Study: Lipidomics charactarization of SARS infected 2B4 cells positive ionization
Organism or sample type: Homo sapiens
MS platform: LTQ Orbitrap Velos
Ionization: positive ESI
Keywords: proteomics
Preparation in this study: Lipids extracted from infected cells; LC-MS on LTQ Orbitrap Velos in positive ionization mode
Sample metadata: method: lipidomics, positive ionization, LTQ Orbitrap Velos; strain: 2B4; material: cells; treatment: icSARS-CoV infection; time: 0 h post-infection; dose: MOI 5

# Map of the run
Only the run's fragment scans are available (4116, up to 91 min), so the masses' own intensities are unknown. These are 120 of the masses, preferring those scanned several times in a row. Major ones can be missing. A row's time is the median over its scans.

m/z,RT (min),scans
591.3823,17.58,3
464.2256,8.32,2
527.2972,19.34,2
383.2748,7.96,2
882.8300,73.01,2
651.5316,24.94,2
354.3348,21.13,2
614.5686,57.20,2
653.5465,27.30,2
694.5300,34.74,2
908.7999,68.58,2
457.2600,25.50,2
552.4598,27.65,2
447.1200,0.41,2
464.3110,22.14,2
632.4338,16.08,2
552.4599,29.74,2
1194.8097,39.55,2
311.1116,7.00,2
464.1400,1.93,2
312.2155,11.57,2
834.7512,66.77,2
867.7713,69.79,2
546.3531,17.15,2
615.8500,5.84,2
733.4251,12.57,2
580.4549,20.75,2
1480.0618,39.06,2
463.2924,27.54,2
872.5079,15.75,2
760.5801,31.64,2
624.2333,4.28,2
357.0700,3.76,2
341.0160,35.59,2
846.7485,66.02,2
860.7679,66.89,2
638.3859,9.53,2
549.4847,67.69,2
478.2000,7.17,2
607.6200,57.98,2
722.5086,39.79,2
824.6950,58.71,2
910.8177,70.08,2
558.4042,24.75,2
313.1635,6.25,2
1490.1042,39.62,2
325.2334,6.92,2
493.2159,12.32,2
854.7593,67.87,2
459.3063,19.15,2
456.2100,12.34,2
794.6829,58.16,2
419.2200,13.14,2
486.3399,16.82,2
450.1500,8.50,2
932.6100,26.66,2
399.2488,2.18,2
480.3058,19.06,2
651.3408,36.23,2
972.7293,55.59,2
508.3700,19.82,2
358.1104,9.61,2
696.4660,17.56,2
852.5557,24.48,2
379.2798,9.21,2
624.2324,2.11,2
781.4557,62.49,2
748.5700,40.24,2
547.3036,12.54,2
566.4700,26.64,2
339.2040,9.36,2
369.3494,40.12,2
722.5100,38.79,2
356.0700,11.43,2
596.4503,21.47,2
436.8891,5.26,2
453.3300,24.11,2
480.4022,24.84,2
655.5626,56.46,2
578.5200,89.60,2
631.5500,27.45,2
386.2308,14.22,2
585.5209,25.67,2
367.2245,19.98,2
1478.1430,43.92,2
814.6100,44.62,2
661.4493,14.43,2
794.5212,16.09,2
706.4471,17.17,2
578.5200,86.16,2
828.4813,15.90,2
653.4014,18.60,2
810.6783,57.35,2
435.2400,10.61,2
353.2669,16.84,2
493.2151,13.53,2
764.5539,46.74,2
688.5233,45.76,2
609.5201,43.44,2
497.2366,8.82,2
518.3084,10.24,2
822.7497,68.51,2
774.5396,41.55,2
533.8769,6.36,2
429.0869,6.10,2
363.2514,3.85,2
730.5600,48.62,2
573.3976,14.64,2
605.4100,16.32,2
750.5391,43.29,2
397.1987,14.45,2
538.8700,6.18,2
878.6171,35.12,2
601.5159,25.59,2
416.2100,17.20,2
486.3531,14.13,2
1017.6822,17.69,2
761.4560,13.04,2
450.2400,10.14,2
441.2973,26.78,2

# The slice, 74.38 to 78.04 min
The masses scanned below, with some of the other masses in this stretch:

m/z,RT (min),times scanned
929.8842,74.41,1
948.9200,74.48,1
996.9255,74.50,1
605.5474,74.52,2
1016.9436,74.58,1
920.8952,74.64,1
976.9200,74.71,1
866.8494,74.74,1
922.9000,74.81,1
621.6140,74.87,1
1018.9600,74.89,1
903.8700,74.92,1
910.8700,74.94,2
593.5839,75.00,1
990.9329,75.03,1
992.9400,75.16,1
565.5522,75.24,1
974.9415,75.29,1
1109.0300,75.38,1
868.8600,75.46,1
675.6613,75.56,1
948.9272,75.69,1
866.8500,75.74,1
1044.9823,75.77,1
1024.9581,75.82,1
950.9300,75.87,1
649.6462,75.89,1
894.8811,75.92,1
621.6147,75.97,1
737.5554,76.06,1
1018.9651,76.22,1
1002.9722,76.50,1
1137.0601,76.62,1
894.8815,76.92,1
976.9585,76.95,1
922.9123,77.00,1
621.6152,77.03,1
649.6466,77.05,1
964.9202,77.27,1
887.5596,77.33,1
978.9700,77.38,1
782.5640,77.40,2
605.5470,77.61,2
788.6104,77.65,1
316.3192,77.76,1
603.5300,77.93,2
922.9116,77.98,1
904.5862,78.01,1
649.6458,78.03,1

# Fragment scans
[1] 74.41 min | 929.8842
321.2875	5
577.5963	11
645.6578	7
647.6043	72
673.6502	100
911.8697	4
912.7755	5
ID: Tentative composition C61H117O5+.

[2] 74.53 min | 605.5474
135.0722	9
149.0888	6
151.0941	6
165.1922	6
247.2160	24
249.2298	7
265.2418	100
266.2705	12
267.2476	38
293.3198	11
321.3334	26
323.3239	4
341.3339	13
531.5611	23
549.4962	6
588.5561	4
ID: The ion is C39H73O4+. A better scan would help confirm this. Some main peaks are unassigned, so the spectrum may be mixed.

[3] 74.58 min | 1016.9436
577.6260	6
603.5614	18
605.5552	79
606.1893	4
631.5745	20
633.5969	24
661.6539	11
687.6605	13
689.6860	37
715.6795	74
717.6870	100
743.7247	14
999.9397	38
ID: Tentative composition C65H124NO6+. What was isolated is the M+2 isotope of that ion.

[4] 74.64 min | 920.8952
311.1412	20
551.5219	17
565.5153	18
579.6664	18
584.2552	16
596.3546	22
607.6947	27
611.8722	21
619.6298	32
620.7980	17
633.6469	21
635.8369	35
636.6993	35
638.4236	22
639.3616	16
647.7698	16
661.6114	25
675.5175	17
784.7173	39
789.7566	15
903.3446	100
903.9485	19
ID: Tentative composition C59H118NO5+. A better scan would help confirm this.

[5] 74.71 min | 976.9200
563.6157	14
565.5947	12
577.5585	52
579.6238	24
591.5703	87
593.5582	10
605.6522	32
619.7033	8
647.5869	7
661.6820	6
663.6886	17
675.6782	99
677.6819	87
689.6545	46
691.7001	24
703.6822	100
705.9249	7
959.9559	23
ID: Tentative composition C62H122NO6+.

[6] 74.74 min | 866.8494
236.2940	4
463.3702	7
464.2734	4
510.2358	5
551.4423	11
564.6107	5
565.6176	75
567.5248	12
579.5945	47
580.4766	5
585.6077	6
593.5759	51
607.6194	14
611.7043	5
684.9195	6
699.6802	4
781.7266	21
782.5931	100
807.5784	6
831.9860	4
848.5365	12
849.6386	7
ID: Tentative composition C55H112NO5+.

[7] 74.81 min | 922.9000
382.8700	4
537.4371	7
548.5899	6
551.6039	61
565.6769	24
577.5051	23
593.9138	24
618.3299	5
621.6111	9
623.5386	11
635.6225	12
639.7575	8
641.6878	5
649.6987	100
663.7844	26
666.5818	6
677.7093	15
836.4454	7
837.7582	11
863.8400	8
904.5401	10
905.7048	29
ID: Tentative composition C59H118NO5+. What was isolated is the M+2 isotope of that ion.

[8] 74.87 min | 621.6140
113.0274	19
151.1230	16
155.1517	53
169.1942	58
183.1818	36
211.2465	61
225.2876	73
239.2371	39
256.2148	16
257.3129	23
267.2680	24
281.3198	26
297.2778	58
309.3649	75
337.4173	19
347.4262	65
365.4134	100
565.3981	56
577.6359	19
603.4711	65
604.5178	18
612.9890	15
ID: Small ions: 169.1942 C12H25+, 151.1230 C9H15N2+.

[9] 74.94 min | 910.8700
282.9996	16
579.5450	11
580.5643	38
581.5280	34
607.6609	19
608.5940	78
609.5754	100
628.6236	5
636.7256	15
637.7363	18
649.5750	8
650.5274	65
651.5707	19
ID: Tentative composition C57H114NO6+. What was isolated is the M+2 isotope of that ion.

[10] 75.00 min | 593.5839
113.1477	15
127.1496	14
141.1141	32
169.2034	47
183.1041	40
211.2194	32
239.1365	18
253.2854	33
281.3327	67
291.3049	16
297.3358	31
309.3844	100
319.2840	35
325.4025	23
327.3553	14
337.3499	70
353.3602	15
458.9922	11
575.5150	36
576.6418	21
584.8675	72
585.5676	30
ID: Tentative composition C39H77O3+. A better scan would help confirm this. Some main peaks are unassigned, so the spectrum may be mixed.

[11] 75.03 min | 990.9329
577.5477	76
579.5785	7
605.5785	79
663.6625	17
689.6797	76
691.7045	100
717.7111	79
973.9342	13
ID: The ion is C63H124NO6+. A better scan would help confirm this.

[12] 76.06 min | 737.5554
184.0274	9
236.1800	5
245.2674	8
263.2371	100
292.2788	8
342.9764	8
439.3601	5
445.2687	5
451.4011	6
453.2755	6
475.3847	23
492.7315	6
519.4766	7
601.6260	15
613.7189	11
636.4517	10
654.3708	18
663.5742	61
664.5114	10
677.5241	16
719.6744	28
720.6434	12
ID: Candidate ion formulas, none certain: C42H78N2O6P+ 0.10.

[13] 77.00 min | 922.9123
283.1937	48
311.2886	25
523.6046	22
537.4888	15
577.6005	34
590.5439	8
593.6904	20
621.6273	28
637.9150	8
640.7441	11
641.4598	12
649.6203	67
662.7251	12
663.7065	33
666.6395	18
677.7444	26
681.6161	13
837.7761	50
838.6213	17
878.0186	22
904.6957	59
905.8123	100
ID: Tentative composition C59H120NO5+. A better scan would help confirm this. Some main peaks are unassigned, so the spectrum may be mixed.

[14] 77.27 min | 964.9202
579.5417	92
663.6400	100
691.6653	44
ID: The ion is C61H122NO6+.

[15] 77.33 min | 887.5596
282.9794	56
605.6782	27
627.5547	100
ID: A weak lead: PI 36:1, C45H85O13P, [M+Na]+. A better scan would help confirm this.
Peak formulas, by exact mass:
- m/z 627.5547 C38H75O6+

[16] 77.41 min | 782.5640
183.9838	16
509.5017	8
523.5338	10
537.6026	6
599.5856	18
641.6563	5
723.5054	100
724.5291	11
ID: The ion is C42H82NNaO8P+. A better scan would help confirm this. Some main peaks are unassigned, so the spectrum may be mixed.

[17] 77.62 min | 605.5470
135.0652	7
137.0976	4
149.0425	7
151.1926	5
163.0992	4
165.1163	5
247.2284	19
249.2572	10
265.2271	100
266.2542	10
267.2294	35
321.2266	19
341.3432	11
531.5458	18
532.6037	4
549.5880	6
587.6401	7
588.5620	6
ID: Tentative composition C39H73O4+. A better scan would help confirm this.

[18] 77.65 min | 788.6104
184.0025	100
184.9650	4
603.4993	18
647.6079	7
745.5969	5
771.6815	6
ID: Tentative composition C44H87NO8P+.

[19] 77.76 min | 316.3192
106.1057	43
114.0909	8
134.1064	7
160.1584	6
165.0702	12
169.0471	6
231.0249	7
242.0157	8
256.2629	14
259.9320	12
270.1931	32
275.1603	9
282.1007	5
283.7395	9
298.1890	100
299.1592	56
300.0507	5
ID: Tentative composition C19H42NO2+.

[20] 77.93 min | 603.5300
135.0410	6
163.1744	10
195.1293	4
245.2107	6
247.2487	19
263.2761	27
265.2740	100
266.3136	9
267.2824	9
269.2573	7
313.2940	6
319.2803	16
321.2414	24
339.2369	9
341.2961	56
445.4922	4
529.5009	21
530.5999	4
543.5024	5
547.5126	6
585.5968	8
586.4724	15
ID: The ion is C39H71O4+. A better scan would help confirm this. Some main peaks are unassigned, so the spectrum may be mixed.

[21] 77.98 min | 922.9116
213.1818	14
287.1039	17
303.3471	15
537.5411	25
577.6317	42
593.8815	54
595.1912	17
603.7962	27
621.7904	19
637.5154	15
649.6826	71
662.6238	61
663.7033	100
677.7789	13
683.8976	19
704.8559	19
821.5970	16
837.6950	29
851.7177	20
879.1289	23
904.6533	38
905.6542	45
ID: Tentative composition C59H120NO5+. A better scan would help confirm this.

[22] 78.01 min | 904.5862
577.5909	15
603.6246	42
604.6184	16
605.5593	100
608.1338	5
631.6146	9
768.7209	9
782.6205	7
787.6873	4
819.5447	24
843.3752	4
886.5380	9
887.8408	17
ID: A weak lead: PI 38:4, C47H83O13P, [M+NH4]+.
Peak formulas, by exact mass:
- m/z 577.5909 C39H77O2+
- m/z 605.5593 C36H78O4P+

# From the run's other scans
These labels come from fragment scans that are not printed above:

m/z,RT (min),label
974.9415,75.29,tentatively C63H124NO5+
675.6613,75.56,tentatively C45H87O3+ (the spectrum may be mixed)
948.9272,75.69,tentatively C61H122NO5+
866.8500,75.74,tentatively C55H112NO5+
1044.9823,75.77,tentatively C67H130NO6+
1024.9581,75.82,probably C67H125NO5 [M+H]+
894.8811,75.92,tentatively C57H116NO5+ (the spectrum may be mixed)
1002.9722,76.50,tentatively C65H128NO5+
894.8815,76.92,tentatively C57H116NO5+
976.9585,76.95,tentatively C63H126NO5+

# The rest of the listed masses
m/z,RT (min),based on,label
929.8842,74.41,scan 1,tentatively C61H117O5+
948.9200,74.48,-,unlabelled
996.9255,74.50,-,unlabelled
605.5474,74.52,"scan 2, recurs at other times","probably C39H73O4+ (the spectrum may be mixed) (perhaps background, or a peak's tail)"
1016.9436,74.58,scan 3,perhaps an isotope peak of C65H124NO6+
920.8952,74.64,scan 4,tentatively C59H118NO5+
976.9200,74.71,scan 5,tentatively C62H122NO6+
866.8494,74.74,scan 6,tentatively C55H112NO5+
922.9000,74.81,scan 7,perhaps an isotope peak of C59H118NO5+
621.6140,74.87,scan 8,unlabelled
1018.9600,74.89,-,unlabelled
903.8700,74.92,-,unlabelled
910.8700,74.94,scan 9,perhaps an isotope peak of C57H114NO6+
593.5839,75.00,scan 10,tentatively C39H77O3+ (the spectrum may be mixed)
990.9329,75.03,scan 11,probably C63H124NO6+
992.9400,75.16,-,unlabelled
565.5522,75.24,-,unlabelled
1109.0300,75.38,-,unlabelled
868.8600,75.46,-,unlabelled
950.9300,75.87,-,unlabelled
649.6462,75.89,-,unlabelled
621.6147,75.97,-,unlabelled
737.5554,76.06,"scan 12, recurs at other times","unlabelled (perhaps background, or a peak's tail)"
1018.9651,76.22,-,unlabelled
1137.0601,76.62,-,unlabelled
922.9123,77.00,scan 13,tentatively C59H120NO5+ (the spectrum may be mixed)
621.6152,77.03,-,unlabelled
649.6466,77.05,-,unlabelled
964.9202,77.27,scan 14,probably C61H122NO6+
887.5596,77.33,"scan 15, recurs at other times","tentatively PI 36:1, C45H85O13P [M+Na]+ (perhaps background, or a peak's tail)"
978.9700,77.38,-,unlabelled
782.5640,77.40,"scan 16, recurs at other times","probably C42H82NNaO8P+ (the spectrum may be mixed) (perhaps background, or a peak's tail)"
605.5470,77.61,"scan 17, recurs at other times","tentatively C39H73O4+ (perhaps background, or a peak's tail)"
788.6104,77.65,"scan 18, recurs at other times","tentatively C44H87NO8P+ (perhaps background, or a peak's tail)"
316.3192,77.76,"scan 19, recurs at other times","tentatively C19H42NO2+ (perhaps background, or a peak's tail)"
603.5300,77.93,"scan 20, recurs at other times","probably C39H71O4+ (the spectrum may be mixed) (perhaps background, or a peak's tail)"
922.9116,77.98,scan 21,tentatively C59H120NO5+
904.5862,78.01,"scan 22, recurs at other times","tentatively PI 38:4, C47H83O13P [M+NH4]+ (perhaps background, or a peak's tail)"
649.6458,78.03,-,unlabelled